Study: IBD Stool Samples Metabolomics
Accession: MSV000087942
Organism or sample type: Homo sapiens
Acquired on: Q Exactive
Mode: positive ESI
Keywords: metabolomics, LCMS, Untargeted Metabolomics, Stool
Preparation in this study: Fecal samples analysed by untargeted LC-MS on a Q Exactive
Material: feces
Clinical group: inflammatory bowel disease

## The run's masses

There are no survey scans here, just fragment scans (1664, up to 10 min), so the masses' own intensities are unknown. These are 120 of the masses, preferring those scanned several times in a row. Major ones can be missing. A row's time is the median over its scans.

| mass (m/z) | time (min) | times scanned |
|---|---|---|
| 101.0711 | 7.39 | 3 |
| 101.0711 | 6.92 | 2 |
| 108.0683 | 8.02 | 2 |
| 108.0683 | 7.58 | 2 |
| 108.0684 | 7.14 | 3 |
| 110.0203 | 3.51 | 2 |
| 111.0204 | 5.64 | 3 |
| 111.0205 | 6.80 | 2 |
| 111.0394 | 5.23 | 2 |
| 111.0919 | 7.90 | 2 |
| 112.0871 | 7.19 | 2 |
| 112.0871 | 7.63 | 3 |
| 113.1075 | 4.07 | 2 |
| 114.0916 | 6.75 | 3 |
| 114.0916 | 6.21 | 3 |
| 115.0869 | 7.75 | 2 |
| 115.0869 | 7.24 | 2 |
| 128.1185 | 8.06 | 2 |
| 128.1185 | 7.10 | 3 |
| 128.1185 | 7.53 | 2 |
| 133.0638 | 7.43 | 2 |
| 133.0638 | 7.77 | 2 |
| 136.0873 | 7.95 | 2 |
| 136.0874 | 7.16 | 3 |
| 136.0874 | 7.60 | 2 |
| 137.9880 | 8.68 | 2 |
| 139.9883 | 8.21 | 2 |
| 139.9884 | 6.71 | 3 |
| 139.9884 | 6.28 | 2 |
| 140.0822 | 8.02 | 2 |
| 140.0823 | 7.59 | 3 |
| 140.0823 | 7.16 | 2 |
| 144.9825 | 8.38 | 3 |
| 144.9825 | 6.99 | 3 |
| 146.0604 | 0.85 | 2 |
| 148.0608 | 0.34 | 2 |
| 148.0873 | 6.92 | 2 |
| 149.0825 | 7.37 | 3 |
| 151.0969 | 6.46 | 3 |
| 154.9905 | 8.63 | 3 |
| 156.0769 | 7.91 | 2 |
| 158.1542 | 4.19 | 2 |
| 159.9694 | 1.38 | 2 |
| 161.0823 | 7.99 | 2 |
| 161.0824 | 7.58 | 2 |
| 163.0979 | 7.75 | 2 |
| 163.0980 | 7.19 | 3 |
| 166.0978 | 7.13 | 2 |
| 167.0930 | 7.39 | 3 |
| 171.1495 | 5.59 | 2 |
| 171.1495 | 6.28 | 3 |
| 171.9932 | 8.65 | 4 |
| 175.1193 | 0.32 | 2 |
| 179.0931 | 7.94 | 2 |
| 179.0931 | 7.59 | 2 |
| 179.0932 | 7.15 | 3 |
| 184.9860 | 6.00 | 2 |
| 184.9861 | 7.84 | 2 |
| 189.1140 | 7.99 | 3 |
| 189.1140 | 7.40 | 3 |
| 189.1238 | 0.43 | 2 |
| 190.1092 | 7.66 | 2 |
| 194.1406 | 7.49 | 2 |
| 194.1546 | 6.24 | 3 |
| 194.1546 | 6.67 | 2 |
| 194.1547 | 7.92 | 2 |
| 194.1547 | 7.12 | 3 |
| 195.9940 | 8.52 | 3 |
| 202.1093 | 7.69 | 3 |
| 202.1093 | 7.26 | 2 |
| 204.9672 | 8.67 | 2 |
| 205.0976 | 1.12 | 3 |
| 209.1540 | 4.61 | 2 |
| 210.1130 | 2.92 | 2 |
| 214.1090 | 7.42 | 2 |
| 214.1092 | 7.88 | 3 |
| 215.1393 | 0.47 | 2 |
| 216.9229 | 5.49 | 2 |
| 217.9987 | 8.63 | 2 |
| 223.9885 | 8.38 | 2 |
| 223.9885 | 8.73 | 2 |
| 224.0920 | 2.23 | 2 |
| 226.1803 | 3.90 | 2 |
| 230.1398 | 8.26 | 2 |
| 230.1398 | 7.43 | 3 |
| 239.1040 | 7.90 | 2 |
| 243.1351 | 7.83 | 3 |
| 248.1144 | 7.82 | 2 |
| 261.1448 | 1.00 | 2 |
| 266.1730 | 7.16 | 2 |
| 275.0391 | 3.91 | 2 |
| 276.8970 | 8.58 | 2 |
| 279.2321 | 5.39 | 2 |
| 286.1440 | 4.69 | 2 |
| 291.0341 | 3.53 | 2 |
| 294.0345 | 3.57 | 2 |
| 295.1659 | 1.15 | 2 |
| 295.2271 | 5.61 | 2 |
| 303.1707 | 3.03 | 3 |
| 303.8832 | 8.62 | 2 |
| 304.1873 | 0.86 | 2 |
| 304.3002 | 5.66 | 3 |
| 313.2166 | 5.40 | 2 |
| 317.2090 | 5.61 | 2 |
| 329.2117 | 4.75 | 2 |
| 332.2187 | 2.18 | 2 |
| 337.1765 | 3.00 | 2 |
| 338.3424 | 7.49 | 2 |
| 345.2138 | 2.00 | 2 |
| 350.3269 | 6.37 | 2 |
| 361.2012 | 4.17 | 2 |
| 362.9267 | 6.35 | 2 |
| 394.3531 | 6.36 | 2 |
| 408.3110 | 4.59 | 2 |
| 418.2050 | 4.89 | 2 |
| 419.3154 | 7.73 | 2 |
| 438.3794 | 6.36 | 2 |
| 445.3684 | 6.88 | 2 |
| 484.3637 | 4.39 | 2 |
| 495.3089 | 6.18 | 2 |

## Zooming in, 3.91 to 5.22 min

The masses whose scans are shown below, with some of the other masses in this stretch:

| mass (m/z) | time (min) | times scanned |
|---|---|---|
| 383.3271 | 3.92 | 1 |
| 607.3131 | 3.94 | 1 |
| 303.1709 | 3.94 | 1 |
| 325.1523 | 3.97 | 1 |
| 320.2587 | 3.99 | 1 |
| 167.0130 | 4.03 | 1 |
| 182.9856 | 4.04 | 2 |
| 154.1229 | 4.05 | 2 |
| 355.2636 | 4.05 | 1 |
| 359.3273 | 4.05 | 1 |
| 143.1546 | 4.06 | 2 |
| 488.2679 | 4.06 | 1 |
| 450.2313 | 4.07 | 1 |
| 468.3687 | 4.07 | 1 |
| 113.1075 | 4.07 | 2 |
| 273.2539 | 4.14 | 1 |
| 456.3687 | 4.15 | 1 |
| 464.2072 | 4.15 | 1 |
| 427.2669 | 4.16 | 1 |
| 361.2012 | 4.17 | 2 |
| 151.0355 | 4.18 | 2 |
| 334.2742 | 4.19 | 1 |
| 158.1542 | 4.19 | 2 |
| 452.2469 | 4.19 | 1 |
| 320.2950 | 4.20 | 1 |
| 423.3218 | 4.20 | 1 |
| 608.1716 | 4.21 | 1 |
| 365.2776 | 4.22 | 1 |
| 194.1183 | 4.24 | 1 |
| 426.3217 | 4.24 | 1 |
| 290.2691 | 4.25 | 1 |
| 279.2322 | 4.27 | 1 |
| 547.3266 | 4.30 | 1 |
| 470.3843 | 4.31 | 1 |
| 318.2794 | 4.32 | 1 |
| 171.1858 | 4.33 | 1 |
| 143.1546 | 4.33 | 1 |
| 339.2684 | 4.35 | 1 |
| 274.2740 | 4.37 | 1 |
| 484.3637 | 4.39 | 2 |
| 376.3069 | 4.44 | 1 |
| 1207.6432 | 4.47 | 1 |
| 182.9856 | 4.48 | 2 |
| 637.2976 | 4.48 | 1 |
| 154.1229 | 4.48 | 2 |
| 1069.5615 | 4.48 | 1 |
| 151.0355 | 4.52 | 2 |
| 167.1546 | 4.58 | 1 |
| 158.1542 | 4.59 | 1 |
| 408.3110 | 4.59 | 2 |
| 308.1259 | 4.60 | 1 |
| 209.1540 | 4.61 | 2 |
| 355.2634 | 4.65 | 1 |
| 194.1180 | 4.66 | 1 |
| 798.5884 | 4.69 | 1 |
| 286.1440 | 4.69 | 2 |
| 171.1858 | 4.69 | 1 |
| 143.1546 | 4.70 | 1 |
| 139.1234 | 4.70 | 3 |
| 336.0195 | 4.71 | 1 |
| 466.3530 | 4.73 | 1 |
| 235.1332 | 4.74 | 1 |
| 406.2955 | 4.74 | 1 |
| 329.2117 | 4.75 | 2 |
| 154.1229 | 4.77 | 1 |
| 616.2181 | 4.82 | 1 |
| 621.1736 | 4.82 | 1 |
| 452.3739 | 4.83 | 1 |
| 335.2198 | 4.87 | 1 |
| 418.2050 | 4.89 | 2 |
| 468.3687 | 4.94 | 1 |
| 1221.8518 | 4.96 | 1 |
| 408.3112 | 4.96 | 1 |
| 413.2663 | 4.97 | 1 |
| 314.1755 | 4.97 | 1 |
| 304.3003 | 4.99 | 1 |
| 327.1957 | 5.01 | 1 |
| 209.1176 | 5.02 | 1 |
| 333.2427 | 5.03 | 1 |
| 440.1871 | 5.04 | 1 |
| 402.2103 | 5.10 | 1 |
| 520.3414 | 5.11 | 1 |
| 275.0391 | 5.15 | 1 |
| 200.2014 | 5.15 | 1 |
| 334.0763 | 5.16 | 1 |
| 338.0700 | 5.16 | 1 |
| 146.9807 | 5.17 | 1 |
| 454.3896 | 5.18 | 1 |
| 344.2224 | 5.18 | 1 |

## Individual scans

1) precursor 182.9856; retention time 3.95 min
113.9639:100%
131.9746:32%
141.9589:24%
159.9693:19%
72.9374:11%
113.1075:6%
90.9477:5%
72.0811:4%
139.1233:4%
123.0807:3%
Likely inorganic or metal-containing ion.

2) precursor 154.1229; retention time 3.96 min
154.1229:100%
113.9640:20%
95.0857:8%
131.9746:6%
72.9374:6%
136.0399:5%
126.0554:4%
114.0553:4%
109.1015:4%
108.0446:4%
Tentative composition C9H16NO+.

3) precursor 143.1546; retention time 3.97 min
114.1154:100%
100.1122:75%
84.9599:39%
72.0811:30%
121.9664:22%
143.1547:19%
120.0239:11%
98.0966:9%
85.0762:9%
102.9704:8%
C8H19N2+; most likely C8H18N2 as [M+H]+. No structure assigned.
Assigned peaks:
  72.0811 C4H10N+ (loss of C4H9N)
  85.0762 C4H9N2+ (loss of C4H10)
  98.0966 C6H12N+ (loss of C2H7N)
  100.1122 C6H14N+ (loss of C2H5N)
  143.1547 precursor

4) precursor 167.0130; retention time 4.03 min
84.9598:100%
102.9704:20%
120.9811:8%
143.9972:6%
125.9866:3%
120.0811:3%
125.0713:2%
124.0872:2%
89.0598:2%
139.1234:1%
Likely inorganic or metal-containing ion.

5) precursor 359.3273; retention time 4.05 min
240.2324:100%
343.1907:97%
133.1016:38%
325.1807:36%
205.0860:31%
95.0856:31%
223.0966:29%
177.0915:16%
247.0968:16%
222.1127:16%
Ion formula C20H43N2O3+; adduct and structure open. A better scan would help confirm this. Some main peaks are unassigned, so the spectrum may be mixed.

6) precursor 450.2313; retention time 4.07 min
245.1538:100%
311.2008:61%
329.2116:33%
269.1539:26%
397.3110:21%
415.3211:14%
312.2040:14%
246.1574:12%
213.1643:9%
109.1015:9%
Tentative composition C24H36NO5S+.
Assigned peaks:
  109.1015 C8H13+
  213.1643 C16H21+
  245.1538 C16H21O2+
  269.1539 C18H21O2+
  311.2008 C21H27O2+
  329.2116 C21H29O3+

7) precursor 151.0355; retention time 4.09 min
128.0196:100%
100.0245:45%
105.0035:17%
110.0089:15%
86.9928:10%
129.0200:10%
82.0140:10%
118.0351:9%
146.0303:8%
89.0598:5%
Probably not a sample metabolite as such: magnesium adduct ion, MgC5H7N2O2+.

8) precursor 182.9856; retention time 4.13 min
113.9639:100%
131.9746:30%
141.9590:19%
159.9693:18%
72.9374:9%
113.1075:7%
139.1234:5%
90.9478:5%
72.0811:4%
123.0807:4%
Likely inorganic or metal-containing ion.

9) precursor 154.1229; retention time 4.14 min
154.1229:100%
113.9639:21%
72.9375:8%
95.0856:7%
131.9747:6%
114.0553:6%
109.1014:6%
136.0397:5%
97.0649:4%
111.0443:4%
Tentative composition C9H16NO+.

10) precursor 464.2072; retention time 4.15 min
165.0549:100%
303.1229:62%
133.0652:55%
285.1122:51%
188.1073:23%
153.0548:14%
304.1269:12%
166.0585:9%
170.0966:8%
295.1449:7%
Tentative composition C27H30NO6+.
Assigned peaks:
  133.0652 C9H9O+
  153.0548 C8H9O3+
  165.0549 C9H9O3+
  170.0966 C12H12N+
  188.1073 C12H14NO+
  285.1122 C17H17O4+
  303.1229 C17H19O5+

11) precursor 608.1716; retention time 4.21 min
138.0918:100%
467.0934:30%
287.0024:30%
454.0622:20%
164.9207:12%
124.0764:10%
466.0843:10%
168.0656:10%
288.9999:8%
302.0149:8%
Low-mass fragments fit 168.0656 C8H10NO3+, 138.0918 C8H12NO+, 124.0764 C7H10NO+. No confident formula. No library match.

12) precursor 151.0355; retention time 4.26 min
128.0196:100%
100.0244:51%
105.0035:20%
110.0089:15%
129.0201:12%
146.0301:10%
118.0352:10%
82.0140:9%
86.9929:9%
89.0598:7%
Probably not a sample metabolite as such: magnesium adduct ion, MgC5H7N2O2+.

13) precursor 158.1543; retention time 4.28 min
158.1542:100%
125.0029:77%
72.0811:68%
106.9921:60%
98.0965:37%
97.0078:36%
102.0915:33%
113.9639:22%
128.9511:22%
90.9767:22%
Tentative composition C9H20NO+.

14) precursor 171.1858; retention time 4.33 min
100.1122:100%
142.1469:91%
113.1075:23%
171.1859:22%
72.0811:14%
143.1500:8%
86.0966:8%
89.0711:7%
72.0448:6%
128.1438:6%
C10H23N2+; most likely C10H22N2 as [M+H]+. No structure assigned.
Assigned peaks:
  72.0811 C4H10N+ (loss of C6H13N)
  86.0966 C5H12N+ (loss of C5H11N)
  100.1122 C6H14N+ (loss of C4H9N)
  113.1075 C6H13N2+ (loss of C4H10)
  128.1438 C8H18N+ (loss of C2H5N)
  171.1859 precursor
Chance of each structure for C10H22N2 [M+H]+:
  N,N,N',N'-tetraethylethene-1,2-diamine, CCN(C=CN(CC)CC)CC: 0.17
  other: 0.83

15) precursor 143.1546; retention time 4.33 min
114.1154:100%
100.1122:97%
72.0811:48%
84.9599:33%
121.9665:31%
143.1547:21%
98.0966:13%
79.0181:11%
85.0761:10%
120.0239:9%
C8H19N2+; most likely C8H18N2 as [M+H]+. No structure assigned.
Assigned peaks:
  72.0811 C4H10N+ (loss of C4H9N)
  85.0761 C4H9N2+ (loss of C4H10)
  98.0966 C6H12N+ (loss of C2H7N)
  100.1122 C6H14N+ (loss of C2H5N)
  143.1547 precursor

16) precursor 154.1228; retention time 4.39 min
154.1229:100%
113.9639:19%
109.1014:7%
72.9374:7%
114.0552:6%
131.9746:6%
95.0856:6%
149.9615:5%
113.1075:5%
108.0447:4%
Ion formula C9H16NO+; adduct and structure open. A better scan would help confirm this.

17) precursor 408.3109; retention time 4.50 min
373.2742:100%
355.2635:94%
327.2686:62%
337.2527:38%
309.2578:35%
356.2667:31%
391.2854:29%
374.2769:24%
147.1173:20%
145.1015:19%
[M+NH4]+ of C24H38O4; best candidate, uncertain: 12-Ketolithocholic acid, CC(CCC(=O)O)C1CCC2C3CCC4CC(O)CCC4(C)C3CC(=O)C12C.
Assigned peaks:
  145.1015 C11H13+
  147.1173 C11H15+
  309.2578 C23H33+
  327.2686 C23H35O+
  337.2527 C24H33O+
  355.2635 C24H35O2+ (loss of 2 H2O + NH3)
  373.2742 C24H37O3+ (loss of H2O + NH3)
  391.2854 C24H39O4+ (loss of NH3)
Chance of each structure for C24H38O4 [M+NH4]+:
  12-Ketolithocholic acid, CC(CCC(=O)O)C1CCC2C3CCC4CC(O)CCC4(C)C3CC(=O)C12C: 0.56
  7beta-Hydroxy-12-oxo-5beta-cholan-24-oic Acid, CC(CCC(=O)O)C1CCC2C3C(O)CC4CCCCC4(C)C3CC(=O)C12C: 0.07
  3a,7k-chenodeoxy-cholic-acid, CC(CCC(=O)O)C1CCC2C3C(=O)CC4CC(O)CCC4(C)C3CCC12C: 0.06
  other: 0.31

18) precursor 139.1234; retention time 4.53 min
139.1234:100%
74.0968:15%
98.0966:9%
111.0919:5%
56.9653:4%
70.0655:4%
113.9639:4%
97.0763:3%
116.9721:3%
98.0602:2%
Tentative composition C8H15N2+. A better scan would help confirm this.
Assigned peaks:
  70.0655 C4H8N+ (loss of C4H7N)
  74.0968 C4H12N+ (loss of C4H3N)
  97.0763 C5H9N2+ (loss of C3H6)
  98.0966 C6H12N+ (loss of C2H3N)
  111.0919 C6H11N2+ (loss of C2H4)
  139.1234 precursor

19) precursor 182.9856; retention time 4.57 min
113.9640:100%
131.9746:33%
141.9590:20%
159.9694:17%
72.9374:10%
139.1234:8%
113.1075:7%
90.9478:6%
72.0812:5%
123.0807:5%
Likely inorganic or metal-containing ion.

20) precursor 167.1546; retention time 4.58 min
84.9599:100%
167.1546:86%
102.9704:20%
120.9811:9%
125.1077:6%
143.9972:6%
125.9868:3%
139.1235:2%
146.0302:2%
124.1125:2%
Tentative composition C10H19N2+. The call may need more than this one scan. Some main peaks are unassigned, so the spectrum may be mixed.

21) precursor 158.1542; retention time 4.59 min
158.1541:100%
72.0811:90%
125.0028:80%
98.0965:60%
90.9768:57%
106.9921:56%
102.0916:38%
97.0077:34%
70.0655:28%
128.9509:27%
C9H20NO+; most likely C9H19NO as [M+H]+. No structure assigned.

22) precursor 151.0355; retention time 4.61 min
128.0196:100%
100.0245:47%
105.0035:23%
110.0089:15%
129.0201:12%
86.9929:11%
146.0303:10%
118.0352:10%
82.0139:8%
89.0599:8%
Probably not a sample metabolite as such: magnesium adduct ion, MgC5H7N2O2+.

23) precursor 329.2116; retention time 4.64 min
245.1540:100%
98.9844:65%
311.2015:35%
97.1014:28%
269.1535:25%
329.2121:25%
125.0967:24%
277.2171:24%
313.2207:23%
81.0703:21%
C21H29O3+; most likely C21H28O3 as [M+H]+. No structure assigned.
Assigned peaks:
  81.0703 C6H9+
  97.1014 C7H13+
  125.0967 C8H13O+
  245.1540 C16H21O2+ (loss of C5H8O)
  269.1535 C18H21O2+ (loss of C3H8O)
  311.2015 C21H27O2+ (loss of H2O)
  329.2121 precursor
Chance of each structure for C21H28O3 [M+H]+:
  COc1c(C)c2c3c(c1O)C(C)CCC3C(C)C21C=CC(C)(C)O1: 0.06
  CC(C)c1cc2c(c(O)c1O)CC13CCCC(C)(C)C1=CC2(C)O3: 0.04
  CCCCCc1cc(O)c2c(c1)OC(C)(C)C1=C2C(=O)C(C)CC1: 0.03
  other: 0.87

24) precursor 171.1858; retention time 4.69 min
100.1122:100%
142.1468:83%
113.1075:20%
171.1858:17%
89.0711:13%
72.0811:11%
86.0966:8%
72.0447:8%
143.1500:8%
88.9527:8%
C10H23N2+; most likely C10H22N2 as [M+H]+. No structure assigned.
Assigned peaks:
  72.0811 C4H10N+ (loss of C6H13N)
  86.0966 C5H12N+ (loss of C5H11N)
  100.1122 C6H14N+ (loss of C4H9N)
  113.1075 C6H13N2+ (loss of C4H10)
  171.1858 precursor
Chance of each structure for C10H22N2 [M+H]+:
  N,N,N',N'-tetraethylethene-1,2-diamine, CCN(C=CN(CC)CC)CC: 0.17
  other: 0.83

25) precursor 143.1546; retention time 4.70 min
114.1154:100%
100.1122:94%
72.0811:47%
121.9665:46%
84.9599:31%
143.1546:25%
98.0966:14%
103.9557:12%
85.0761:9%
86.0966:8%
C8H19N2+; most likely C8H18N2 as [M+H]+. No structure assigned.
Assigned peaks:
  72.0811 C4H10N+ (loss of C4H9N)
  85.0761 C4H9N2+ (loss of C4H10)
  86.0966 C5H12N+ (loss of C3H7N)
  98.0966 C6H12N+ (loss of C2H7N)
  100.1122 C6H14N+ (loss of C2H5N)
  143.1546 precursor

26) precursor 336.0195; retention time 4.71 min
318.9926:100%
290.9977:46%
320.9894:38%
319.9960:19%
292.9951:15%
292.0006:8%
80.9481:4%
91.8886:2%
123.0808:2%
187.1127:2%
Tentative composition C16H12Cl2NO3+.
Assigned peaks:
  290.9977 C15H9Cl2O2+ (loss of CH3NO)
  318.9926 C16H9Cl2O3+ (loss of NH3)

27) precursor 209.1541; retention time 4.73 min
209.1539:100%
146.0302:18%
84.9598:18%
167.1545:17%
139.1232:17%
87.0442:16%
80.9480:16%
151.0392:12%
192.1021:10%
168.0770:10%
Tentative composition C13H21O2+. A better scan would help confirm this.

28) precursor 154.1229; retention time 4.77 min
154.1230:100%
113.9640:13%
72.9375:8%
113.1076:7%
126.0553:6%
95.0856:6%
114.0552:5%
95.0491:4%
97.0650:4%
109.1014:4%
Tentative composition C9H16NO+.

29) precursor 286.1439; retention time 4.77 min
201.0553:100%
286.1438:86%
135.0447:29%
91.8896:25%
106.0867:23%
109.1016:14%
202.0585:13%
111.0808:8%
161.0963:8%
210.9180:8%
[M+H]+ of C17H19NO3; best candidate, uncertain: Piperine, O=C(C=CC=Cc1ccc2c(c1)OCO2)N1CCCCC1.
Assigned peaks:
  106.0867 C4H12NO2+
  109.1016 C8H13+
  111.0808 C7H11O+
  135.0447 C8H7O2+
  161.0963 C11H13O+
  201.0553 C12H9O3+ (loss of C5H11N)
  286.1438 precursor
Chance of each structure for C17H19NO3 [M+H]+:
  Piperine, O=C(C=CC=Cc1ccc2c(c1)OCO2)N1CCCCC1: 0.67
  other: 0.33

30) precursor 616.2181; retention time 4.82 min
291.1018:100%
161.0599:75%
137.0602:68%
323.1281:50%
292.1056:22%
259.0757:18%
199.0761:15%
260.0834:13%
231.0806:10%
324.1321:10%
[M+NH4]+ of C34H30O10, probably Quiquesetinerviusin a, COc1cc(C2Oc3c(OC)cc(C=CCOC(=O)c4ccc(O)cc4)cc3C2COC(=O)c2ccc(O)cc2)ccc1O.
Assigned peaks:
  137.0602 C8H9O2+
  161.0599 C10H9O2+
  199.0761 C13H11O2+
  231.0806 C17H11O+
  259.0757 C18H11O2+
  260.0834 C18H12O2+•
  291.1018 C19H15O3+
  323.1281 C20H19O4+
Chance of each structure for C34H30O10 [M+NH4]+:
  Quiquesetinerviusin a, COc1cc(C2Oc3c(OC)cc(C=CCOC(=O)c4ccc(O)cc4)cc3C2COC(=O)c2ccc(O)cc2)ccc1O: 0.75
  other: 0.25

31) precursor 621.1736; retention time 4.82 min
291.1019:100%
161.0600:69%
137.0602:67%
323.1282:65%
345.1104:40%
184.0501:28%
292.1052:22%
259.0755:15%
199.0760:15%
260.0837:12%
Comes out with scan 30, and the two masses fit one molecule, C34H30O10, as [M+NH4]+ there and [M+Na]+ here. [M+Na]+ of C34H30O10, probably Quiquesetinerviusin a, COc1cc(C2Oc3c(OC)cc(C=CCOC(=O)c4ccc(O)cc4)cc3C2COC(=O)c2ccc(O)cc2)ccc1O. This ion alone may not settle the call.
Assigned peaks:
  137.0602 C8H9O2+
  161.0600 C10H9O2+
  184.0501 C10H9NaO2+•
  199.0760 C13H11O2+
  259.0755 C18H11O2+
  260.0837 C18H12O2+•
  291.1019 C19H15O3+
  323.1282 C20H19O4+
  345.1104 C20H18NaO4+

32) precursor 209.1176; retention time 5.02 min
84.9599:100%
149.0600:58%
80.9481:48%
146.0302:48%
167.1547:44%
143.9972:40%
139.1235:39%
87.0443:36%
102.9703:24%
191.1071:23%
Tentative composition C12H17O3+. Some main peaks are unassigned, so the spectrum may be mixed.

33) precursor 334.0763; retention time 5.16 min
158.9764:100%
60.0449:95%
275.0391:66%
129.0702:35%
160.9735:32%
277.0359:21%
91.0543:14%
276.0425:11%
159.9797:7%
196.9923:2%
C18H18Cl2NO+; most likely C18H17Cl2NO as [M+H]+. No structure assigned.
Assigned peaks:
  60.0449 C2H6NO+
  91.0543 C7H7+
  129.0702 C10H9+
  158.9764 C7H5Cl2+
  275.0391 C16H13Cl2+ (loss of C2H5NO)
Chance of each structure for C18H17Cl2NO [M+H]+:
  CC(=O)NC1CCC(c2ccc(Cl)c(Cl)c2)c2ccccc21: 0.49
  CN(C=O)C1CCC(c2ccc(Cl)c(Cl)c2)c2ccccc21: 0.08
  other: 0.43

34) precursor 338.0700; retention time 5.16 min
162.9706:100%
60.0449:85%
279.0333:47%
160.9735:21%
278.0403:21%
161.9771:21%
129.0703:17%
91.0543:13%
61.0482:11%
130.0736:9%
Low-mass fragments fit 129.0703 C10H9+, 91.0543 C7H7+, 60.0449 C2H6NO+. No confident formula. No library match.

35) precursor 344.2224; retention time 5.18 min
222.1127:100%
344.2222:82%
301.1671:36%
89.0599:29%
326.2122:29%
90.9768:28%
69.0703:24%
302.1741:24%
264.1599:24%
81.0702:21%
C21H30NO3+; most likely C21H29NO3 as [M+H]+. No structure assigned.
Assigned peaks:
  69.0703 C5H9+
  81.0702 C6H9+
  222.1127 C12H16NO3+
  264.1599 C15H22NO3+ (loss of C6H8)
  301.1671 C18H23NO3+•
  326.2122 C21H28NO2+ (loss of H2O)
  344.2222 precursor
Chance of each structure for C21H29NO3 [M+H]+:
  C=C(C)C1CCC(C)=CC1c1c(O)cc(CCCCC)c(N=O)c1O: 0.28
  C=C(C)C1CCC(C)=CC1c1c(O)cc(CCC)c(C(=O)NC)c1O: 0.05
  other: 0.67

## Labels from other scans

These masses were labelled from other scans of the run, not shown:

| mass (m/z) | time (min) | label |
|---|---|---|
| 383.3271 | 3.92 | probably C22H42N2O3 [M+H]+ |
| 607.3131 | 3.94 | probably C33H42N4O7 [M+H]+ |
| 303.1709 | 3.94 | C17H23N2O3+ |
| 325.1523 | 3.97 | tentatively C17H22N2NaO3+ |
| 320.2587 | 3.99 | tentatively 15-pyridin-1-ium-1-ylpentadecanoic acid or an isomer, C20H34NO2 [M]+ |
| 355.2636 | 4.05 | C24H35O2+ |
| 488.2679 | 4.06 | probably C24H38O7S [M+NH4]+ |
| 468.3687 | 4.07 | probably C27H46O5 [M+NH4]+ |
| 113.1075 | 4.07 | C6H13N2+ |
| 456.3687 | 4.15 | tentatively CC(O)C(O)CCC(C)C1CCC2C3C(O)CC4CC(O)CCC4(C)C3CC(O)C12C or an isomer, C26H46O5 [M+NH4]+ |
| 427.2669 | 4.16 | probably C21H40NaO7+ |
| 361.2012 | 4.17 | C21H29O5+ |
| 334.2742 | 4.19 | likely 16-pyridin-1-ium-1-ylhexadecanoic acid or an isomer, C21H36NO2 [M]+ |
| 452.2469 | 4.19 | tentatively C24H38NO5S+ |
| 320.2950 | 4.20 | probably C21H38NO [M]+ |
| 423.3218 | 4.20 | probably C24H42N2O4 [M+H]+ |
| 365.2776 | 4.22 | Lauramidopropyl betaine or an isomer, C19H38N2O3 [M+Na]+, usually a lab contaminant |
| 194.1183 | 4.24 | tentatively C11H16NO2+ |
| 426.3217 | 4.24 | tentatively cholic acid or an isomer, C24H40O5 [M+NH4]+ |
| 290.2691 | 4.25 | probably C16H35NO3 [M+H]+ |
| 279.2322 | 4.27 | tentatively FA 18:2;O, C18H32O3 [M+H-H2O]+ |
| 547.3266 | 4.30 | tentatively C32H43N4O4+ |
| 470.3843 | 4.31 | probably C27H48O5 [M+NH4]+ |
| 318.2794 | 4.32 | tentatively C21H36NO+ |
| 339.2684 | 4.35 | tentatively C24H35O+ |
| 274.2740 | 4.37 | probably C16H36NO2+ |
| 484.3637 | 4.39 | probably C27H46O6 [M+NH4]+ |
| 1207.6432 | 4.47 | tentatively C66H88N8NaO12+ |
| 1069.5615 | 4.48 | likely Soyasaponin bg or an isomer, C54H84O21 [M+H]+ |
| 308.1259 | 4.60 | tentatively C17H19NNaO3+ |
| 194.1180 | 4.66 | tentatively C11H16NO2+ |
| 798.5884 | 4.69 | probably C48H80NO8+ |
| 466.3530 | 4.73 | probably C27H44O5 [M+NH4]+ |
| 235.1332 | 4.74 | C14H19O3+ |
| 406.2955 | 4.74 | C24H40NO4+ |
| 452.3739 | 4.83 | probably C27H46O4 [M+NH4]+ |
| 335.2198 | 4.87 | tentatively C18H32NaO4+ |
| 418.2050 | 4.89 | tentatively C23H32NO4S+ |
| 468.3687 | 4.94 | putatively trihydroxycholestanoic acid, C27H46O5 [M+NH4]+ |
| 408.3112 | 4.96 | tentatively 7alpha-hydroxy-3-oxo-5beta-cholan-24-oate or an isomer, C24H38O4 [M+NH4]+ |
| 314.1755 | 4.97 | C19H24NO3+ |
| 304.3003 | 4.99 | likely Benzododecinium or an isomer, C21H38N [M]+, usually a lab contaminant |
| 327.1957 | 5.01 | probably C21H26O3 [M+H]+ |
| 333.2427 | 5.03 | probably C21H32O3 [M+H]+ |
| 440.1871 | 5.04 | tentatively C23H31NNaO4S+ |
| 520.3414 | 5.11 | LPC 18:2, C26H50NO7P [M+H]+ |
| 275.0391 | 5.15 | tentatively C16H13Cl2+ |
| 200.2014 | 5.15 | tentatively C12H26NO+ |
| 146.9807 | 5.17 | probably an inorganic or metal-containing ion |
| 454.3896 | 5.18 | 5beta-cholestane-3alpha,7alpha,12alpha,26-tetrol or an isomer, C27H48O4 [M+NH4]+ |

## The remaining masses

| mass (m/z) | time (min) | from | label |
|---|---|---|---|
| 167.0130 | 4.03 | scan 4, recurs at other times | probably an inorganic or metal-containing ion (perhaps background, or a peak's tail) |
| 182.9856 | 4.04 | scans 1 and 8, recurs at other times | probably an inorganic or metal-containing ion (perhaps background, or a peak's tail) |
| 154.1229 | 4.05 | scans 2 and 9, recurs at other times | tentatively C9H16NO+ (perhaps background, or a peak's tail) |
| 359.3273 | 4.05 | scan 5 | probably C20H43N2O3+ (the spectrum may be mixed) |
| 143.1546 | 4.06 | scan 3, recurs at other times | probably C8H18N2 [M+H]+ (perhaps background, or a peak's tail) |
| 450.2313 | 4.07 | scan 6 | tentatively C24H36NO5S+ |
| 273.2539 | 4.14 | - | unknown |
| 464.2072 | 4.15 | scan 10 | tentatively C27H30NO6+ |
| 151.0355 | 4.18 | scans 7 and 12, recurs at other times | probably a magnesium adduct ion (perhaps background, or a peak's tail) |
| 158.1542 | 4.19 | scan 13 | tentatively C9H20NO+ |
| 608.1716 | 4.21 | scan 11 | unknown |
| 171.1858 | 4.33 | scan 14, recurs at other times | probably C10H22N2 [M+H]+ (perhaps background, or a peak's tail) |
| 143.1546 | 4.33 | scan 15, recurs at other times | probably C8H18N2 [M+H]+ (perhaps background, or a peak's tail) |
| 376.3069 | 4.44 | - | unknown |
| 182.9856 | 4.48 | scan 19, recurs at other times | probably an inorganic or metal-containing ion (perhaps background, or a peak's tail) |
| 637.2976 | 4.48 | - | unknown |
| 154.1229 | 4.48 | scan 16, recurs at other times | probably C9H16NO+ (perhaps background, or a peak's tail) |
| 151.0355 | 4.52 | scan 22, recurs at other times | probably a magnesium adduct ion (perhaps background, or a peak's tail) |
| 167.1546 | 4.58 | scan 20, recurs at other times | tentatively C10H19N2+ (the spectrum may be mixed) (perhaps background, or a peak's tail) |
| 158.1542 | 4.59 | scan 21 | probably C9H19NO [M+H]+ |
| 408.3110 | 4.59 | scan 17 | tentatively 12-Ketolithocholic acid, C24H38O4 [M+NH4]+ |
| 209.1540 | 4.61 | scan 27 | tentatively C13H21O2+ |
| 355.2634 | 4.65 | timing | probably [M+H-2H2O]+ of the molecule that gives 408.3110 (tentatively 12-Ketolithocholic acid) |
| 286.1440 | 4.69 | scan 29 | tentatively Piperine, C17H19NO3 [M+H]+ |
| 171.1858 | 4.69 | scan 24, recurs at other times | probably C10H22N2 [M+H]+ (perhaps background, or a peak's tail) |
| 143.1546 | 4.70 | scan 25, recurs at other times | probably C8H18N2 [M+H]+ (perhaps background, or a peak's tail) |
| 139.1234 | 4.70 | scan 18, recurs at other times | tentatively C8H15N2+ (perhaps background, or a peak's tail) |
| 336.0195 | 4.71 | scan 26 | tentatively C16H12Cl2NO3+ |
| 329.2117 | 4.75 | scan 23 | probably C21H28O3 [M+H]+ |
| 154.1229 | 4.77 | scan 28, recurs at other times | tentatively C9H16NO+ (perhaps background, or a peak's tail) |
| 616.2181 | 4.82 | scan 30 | likely Quiquesetinerviusin a, C34H30O10 [M+NH4]+ |
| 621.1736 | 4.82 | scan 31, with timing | probably [M+Na]+ of the molecule that gives 616.2181 (likely Quiquesetinerviusin a) |
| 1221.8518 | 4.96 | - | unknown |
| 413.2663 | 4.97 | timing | probably [M+Na]+ of the molecule that gives 408.3112 (tentatively 7alpha-hydroxy-3-oxo-5beta-cholan-24-oate or an isomer) |
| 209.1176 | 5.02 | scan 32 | tentatively C12H17O3+ (the spectrum may be mixed) |
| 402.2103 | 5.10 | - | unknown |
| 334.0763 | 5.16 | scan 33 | probably C18H17Cl2NO [M+H]+ |
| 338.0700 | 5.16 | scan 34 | unknown |
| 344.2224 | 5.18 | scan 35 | probably C21H29NO3 [M+H]+ |

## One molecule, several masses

- At 4.59 min, 2 masses probably come from one molecule, tentatively 12-Ketolithocholic acid (C24H38O4): 408.3110 [M+NH4]+ and 355.2634 [M+H-2H2O]+.
- At 4.82 min, 2 masses probably come from one molecule, likely Quiquesetinerviusin a (C34H30O10): 616.2181 [M+NH4]+ and 621.1736 [M+Na]+.
- At 4.96 min, 2 masses probably come from one molecule, tentatively 7alpha-hydroxy-3-oxo-5beta-cholan-24-oate or an isomer (C24H38O4): 408.3112 [M+NH4]+ and 413.2663 [M+Na]+.